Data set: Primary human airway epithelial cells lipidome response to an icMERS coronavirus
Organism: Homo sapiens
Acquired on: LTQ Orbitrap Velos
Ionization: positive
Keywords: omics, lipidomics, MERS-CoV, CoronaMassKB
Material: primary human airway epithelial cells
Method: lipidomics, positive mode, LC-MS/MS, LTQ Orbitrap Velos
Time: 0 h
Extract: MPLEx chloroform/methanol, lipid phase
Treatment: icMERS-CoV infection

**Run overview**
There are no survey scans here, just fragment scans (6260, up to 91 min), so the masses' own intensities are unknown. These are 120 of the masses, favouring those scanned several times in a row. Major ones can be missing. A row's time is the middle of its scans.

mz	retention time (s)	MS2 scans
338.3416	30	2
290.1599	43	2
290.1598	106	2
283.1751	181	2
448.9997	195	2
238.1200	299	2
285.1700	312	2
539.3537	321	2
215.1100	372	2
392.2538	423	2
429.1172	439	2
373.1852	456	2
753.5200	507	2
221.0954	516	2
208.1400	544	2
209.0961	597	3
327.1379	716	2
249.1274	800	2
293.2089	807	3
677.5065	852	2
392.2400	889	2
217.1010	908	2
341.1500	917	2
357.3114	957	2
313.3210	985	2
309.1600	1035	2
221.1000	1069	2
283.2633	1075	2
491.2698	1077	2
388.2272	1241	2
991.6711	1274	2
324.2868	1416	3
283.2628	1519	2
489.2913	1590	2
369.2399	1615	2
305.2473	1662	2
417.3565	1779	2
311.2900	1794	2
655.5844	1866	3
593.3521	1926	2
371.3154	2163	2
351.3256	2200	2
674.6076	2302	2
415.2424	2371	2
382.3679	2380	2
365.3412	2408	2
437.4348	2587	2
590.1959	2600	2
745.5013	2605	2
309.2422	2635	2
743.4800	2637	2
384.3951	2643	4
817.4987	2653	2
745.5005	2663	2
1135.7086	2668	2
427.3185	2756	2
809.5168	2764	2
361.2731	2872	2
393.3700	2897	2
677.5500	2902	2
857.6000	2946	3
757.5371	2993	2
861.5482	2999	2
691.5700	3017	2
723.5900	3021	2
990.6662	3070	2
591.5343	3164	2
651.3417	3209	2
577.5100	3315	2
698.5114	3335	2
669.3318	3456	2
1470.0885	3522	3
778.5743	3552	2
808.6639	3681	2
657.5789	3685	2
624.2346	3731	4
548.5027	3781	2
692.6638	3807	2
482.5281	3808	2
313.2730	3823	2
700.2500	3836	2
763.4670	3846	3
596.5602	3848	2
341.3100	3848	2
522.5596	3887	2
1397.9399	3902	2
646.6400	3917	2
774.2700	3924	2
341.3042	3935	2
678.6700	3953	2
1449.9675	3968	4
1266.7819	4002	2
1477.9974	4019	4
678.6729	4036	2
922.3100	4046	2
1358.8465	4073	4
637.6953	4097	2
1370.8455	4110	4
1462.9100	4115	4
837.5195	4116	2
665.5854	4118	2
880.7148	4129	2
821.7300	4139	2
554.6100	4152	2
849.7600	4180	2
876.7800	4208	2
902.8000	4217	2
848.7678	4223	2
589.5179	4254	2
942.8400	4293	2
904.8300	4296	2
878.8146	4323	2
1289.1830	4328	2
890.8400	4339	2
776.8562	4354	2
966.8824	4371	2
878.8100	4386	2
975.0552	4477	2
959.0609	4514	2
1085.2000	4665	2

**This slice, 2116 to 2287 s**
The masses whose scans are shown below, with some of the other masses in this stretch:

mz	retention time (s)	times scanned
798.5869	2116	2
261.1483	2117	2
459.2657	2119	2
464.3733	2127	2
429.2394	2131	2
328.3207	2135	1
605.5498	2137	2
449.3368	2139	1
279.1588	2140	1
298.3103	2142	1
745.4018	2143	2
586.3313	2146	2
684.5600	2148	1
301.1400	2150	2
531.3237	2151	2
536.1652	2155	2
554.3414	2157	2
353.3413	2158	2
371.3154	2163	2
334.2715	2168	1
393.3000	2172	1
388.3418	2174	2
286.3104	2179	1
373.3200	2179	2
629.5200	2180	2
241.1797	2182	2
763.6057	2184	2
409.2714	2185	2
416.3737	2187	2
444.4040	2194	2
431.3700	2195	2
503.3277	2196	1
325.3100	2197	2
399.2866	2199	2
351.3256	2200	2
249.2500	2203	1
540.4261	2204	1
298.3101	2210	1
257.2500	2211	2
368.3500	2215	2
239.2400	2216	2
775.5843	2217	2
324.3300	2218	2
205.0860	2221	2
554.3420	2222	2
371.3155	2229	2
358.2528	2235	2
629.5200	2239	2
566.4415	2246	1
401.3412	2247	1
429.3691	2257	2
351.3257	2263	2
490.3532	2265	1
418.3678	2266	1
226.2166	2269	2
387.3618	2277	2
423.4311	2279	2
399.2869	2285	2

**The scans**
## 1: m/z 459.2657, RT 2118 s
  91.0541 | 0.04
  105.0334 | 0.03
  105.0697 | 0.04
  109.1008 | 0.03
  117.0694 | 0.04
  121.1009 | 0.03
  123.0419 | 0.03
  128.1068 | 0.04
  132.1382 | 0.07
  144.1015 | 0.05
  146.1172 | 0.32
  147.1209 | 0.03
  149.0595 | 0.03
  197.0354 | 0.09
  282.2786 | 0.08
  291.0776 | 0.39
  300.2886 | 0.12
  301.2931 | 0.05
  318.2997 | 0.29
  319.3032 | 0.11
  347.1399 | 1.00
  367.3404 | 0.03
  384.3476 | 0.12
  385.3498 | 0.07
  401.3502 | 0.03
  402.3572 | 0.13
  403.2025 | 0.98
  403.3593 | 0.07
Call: Mass differences fit C4H8 to 403.2025. Fragments with one fitting formula: 132.1382 C7H18NO+. No formula scored well. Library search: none.

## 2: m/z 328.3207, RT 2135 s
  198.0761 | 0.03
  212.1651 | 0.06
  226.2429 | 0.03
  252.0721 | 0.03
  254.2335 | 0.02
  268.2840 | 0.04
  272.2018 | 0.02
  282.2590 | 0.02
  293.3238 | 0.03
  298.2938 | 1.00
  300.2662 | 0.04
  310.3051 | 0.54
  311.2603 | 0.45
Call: Best ion formula, uncertain: C20H42NO2+. Much of the strong signal is not assigned to this ion.

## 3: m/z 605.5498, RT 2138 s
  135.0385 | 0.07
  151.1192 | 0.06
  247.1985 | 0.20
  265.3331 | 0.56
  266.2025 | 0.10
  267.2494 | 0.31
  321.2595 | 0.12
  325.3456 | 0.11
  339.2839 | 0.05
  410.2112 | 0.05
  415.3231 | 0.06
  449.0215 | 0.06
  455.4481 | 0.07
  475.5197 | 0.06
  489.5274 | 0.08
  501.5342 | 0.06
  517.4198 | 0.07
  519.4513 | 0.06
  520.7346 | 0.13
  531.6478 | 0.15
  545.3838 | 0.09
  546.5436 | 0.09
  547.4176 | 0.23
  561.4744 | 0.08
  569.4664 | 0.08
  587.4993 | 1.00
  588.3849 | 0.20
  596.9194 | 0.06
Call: Best ion formula, uncertain: C39H73O4+. Much of the strong signal is not assigned to this ion.

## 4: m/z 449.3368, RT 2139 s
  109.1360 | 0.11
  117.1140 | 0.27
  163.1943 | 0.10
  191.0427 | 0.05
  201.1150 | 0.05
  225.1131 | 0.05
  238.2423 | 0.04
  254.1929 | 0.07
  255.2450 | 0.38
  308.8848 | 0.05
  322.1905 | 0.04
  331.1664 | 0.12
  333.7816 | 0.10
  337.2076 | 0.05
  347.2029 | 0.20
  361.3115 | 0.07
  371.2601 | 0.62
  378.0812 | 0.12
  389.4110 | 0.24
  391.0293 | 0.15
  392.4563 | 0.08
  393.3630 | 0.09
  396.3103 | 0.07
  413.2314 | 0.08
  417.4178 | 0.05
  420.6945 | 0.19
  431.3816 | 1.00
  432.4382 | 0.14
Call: Best ion formula, uncertain: C26H45N2O4+. Much of the strong signal is not assigned to this ion.

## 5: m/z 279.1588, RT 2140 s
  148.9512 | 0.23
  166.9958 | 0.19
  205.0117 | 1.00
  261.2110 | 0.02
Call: Best ion formula, uncertain: C16H23O4+. Much of the strong signal is not assigned to this ion.

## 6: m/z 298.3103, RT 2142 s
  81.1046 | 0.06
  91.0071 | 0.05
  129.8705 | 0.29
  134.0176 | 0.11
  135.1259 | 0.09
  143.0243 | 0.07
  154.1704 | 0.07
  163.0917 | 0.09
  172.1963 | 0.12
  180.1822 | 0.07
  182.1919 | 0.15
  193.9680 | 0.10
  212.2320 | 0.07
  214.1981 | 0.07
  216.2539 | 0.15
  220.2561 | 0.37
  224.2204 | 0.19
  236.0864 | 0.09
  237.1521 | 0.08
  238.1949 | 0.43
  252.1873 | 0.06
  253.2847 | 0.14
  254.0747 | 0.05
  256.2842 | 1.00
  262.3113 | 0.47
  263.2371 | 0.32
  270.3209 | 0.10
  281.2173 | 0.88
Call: Best ion formula, uncertain: C19H40NO+.

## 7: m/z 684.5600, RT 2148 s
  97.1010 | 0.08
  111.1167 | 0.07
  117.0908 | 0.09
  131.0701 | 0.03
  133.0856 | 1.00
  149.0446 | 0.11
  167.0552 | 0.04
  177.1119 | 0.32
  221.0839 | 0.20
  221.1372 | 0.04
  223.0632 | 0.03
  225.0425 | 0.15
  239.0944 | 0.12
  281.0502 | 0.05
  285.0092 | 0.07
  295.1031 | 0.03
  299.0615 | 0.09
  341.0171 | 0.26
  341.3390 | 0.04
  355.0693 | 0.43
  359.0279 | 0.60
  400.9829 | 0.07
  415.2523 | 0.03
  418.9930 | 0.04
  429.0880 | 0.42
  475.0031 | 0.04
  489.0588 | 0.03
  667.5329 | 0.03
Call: Likely siloxane background ion. Confidence 0.95.

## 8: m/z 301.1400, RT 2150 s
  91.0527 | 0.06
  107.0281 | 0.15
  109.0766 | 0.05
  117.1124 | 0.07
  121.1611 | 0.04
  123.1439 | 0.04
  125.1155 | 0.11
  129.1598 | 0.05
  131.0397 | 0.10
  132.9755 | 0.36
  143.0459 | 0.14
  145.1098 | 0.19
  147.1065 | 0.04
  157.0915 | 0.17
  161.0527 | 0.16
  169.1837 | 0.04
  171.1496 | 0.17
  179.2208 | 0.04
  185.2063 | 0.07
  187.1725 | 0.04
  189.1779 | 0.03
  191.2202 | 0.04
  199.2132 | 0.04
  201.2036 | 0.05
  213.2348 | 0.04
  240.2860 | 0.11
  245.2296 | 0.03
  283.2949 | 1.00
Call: Best ion formula, uncertain: C16H22NaO4+. This scan alone may not settle the call. Much of the strong signal is not assigned to this ion.

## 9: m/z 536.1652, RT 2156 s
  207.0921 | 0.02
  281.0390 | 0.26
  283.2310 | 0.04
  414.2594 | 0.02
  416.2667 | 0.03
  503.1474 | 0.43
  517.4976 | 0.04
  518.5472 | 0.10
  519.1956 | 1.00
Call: Likely siloxane background ion. This scan alone may not settle the call. Confidence 0.93.

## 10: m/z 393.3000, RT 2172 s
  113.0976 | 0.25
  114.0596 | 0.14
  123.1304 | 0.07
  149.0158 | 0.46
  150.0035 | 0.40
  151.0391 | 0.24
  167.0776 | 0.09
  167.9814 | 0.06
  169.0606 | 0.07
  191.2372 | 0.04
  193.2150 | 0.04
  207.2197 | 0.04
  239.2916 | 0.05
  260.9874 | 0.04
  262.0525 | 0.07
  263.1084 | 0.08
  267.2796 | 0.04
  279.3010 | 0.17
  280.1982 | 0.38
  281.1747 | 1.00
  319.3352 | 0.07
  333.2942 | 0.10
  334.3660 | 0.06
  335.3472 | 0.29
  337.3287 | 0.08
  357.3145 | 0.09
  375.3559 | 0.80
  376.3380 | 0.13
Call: Best ion formula, uncertain: C24H41O4+.

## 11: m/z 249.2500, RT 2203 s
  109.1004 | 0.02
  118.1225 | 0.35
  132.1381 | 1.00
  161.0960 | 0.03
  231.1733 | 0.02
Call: No formula scored well. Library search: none.

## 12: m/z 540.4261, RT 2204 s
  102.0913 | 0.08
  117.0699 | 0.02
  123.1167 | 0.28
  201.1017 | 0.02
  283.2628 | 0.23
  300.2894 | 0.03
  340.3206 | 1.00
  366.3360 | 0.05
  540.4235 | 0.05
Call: C31H58NO6+; most likely C31H57NO6 as [M+H]+. No structure assigned. Confidence 0.80.
Structure candidates for C31H57NO6 [M+H]+, most likely first: CCCCCCCCCCCCCCCC(=O)OCCN1C(C)(C)CC(OC(=O)CCC(=O)O)CC1(C)C (in silico), p=0.23; something else, p=0.77
Fragment ions: 102.0913 C5H12NO+; 123.1167 C9H15+; 283.2628 C18H35O2+; 340.3206 C21H42NO2+; 366.3360 C23H44NO2+ (C8H14O4 lost); 540.4235 precursor

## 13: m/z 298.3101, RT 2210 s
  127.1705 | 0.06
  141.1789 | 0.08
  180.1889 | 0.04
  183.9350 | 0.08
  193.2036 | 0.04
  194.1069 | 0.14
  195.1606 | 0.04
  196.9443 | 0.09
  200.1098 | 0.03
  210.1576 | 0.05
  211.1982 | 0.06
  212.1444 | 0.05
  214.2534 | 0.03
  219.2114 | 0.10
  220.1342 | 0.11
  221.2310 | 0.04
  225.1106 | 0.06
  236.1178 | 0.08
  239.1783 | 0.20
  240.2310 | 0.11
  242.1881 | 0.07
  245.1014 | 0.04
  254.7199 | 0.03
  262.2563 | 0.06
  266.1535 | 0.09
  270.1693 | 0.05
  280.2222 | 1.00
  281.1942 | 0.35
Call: Best ion formula, uncertain: C19H40NO+. Much of the strong signal is not assigned to this ion.

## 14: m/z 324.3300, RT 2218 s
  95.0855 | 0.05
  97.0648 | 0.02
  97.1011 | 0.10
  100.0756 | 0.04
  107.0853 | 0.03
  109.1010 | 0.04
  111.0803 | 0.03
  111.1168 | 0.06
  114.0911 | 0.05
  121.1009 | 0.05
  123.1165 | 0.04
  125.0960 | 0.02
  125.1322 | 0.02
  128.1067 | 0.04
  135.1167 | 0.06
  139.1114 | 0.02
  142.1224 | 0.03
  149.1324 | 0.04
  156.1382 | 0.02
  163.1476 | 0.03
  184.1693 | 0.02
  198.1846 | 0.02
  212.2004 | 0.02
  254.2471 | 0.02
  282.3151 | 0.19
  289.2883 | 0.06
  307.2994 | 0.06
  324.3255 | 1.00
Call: Fragments with one fitting formula: 123.1165 C9H15+, 121.1009 C9H13+, 111.1168 C8H15+, 109.1010 C8H13+, 107.0853 C8H11+, 97.1011 C7H13+, 95.0855 C7H11+. No formula scored well. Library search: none.

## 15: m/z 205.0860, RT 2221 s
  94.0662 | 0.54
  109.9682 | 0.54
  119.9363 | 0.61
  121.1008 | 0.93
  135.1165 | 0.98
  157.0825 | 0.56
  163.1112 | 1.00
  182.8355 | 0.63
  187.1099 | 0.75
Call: Best ion formula, uncertain: C12H13O3+. This scan alone may not settle the call.

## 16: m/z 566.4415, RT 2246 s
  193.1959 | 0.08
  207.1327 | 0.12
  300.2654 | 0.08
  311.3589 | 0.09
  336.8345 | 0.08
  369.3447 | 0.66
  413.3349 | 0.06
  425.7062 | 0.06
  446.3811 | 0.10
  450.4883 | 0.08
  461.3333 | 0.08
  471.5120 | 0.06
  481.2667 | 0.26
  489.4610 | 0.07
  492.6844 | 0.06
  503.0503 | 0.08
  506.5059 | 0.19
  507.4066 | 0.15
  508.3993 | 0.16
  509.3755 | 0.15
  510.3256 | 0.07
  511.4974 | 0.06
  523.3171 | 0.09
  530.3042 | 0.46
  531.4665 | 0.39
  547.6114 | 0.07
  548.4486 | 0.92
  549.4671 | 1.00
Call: Best ion formula, uncertain: C33H60NO6+. Much of the strong signal is not assigned to this ion.

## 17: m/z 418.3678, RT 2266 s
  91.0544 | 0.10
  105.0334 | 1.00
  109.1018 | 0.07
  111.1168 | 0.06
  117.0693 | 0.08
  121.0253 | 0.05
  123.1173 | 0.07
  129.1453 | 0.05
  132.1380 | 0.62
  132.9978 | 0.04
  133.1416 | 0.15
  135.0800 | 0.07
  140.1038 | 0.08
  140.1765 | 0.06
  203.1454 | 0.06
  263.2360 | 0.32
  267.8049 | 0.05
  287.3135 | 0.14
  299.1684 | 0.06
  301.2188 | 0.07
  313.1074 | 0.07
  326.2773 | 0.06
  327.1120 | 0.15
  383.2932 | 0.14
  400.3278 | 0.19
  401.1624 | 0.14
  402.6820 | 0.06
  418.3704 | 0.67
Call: Best ion formula, uncertain: C27H48NO2+. This scan alone may not settle the call. Confidence 0.76.
Structure candidates for C27H44O2 [M+NH4]+, most likely first: alfacalcidol, C=C1C(=CC=C2CCCC3(C)C2CCC3C(C)CCCC(C)C)CC(O)CC1O, p=0.15; Calcidiol, C=C1CCC(O)CC1=CC=C1CCCC2(C)C1CCC2C(C)CCCC(C)(C)O, p=0.04; something else, p=0.81
Fragment ions: 91.0544 C7H7+; 105.0334 C7H5O+; 109.1018 C8H13+; 111.1168 C8H15+; 117.0693 C9H9+; 123.1173 C9H15+; 132.1380 C7H18NO+; 135.0800 C9H11O+; 263.2360 C18H31O+ (C9H17NO lost); 418.3704 precursor

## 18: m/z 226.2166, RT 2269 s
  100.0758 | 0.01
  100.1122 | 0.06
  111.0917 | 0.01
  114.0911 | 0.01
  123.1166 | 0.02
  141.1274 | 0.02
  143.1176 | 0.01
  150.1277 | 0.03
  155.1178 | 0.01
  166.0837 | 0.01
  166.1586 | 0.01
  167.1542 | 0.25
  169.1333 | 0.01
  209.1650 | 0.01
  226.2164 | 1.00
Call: Best ion formula, uncertain: C14H28NO+. This spectrum alone may not be enough to confirm it.

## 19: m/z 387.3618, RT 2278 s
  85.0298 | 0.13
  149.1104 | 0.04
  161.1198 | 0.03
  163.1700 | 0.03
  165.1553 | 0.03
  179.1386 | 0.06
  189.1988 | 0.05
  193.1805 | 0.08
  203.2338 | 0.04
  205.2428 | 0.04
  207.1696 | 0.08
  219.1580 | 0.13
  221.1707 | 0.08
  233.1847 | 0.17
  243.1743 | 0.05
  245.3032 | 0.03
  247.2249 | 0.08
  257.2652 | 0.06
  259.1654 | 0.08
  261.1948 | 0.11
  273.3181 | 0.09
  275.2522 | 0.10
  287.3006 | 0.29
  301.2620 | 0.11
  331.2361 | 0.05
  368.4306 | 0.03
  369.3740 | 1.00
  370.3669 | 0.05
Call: Ion formula C27H47O+; adduct and structure open. This scan alone may not settle the call. Much of the strong signal is not assigned to this ion.

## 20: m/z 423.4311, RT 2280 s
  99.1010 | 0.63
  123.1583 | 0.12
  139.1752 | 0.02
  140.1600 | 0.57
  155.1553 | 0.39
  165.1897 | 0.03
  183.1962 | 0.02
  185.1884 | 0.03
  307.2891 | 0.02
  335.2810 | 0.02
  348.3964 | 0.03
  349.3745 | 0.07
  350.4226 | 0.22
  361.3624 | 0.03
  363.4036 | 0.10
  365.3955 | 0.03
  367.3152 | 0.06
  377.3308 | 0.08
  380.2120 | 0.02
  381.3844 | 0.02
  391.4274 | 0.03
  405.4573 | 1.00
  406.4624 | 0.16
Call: Best ion formula, uncertain: C27H55N2O+. This scan alone may not settle the call. Much of the strong signal is not assigned to this ion.

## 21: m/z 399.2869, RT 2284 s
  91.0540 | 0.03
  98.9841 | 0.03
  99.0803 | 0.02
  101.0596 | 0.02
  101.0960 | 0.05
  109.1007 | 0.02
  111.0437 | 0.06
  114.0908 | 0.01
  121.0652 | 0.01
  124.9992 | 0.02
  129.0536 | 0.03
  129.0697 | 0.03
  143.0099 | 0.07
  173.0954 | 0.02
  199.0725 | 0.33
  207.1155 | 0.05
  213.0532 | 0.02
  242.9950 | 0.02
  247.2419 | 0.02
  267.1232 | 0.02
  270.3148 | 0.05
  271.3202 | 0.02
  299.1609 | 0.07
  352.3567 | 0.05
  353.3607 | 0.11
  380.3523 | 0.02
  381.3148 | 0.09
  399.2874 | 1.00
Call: Best ion formula, uncertain: C24H40NaO3+. Confidence 0.51.
Fragment ions: 91.0540 C7H7+; 99.0803 C6H11O+; 101.0596 C5H9O2+; 101.0960 C6H13O+; 109.1007 C8H13+; 111.0437 C6H7O2+; 121.0652 C8H9O+; 129.0536 C6H9O3+; 129.0697 C10H9+; 143.0099 C7H4NaO2+; 173.0954 C12H13O+; 199.0725 C11H12NaO2+; 247.2419 C18H31+ (C6H9NaO3 lost); 299.1609 C17H24NaO3+ (C7H16 lost); 399.2874 precursor

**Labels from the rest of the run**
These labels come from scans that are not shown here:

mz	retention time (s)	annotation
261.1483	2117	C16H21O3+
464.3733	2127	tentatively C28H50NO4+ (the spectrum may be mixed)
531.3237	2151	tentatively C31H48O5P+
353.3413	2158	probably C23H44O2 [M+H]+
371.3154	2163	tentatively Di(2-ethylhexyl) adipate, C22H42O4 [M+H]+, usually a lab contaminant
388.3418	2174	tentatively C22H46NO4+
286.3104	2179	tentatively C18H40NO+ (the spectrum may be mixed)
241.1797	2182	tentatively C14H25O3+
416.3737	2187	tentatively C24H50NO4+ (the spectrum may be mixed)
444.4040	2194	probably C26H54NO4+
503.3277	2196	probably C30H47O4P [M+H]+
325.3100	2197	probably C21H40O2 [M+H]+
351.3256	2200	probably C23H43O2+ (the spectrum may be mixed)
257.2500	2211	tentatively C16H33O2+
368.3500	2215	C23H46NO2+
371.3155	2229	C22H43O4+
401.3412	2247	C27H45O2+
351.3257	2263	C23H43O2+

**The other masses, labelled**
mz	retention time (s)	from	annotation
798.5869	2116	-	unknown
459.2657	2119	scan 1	unknown
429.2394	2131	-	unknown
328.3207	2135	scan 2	tentatively C20H42NO2+ (the spectrum may be mixed)
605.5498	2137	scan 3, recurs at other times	tentatively C39H73O4+ (the spectrum may be mixed) (perhaps background, or a peak's tail)
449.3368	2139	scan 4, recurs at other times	tentatively C26H45N2O4+ (the spectrum may be mixed) (perhaps background, or a peak's tail)
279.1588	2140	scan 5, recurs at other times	tentatively C16H23O4+ (the spectrum may be mixed) (perhaps background, or a peak's tail)
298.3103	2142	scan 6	tentatively C19H40NO+
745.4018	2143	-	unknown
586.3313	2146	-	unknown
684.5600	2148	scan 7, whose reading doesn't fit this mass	unknown
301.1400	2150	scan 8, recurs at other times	tentatively C16H22NaO4+ (the spectrum may be mixed) (perhaps background, or a peak's tail)
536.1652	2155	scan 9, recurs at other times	probably a siloxane background ion (perhaps background, or a peak's tail)
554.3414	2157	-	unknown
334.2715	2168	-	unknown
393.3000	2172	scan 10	tentatively C24H41O4+
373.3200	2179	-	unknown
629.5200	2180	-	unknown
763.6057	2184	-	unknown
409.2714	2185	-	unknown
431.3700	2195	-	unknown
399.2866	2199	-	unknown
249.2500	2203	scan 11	unknown
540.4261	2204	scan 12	probably C31H57NO6 [M+H]+
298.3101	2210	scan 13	tentatively C19H40NO+ (the spectrum may be mixed)
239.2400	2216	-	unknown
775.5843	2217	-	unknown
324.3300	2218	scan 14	unknown
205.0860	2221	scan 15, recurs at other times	tentatively C12H13O3+ (perhaps background, or a peak's tail)
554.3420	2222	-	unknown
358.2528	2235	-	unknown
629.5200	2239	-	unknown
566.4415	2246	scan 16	tentatively C33H60NO6+ (the spectrum may be mixed)
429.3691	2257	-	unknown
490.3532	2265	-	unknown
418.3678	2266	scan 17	tentatively C27H48NO2+
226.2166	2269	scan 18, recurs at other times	tentatively C14H28NO+ (perhaps background, or a peak's tail)
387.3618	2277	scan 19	probably C27H47O+ (the spectrum may be mixed)
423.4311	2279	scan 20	tentatively C27H55N2O+ (the spectrum may be mixed)
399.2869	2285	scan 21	tentatively C24H40NaO3+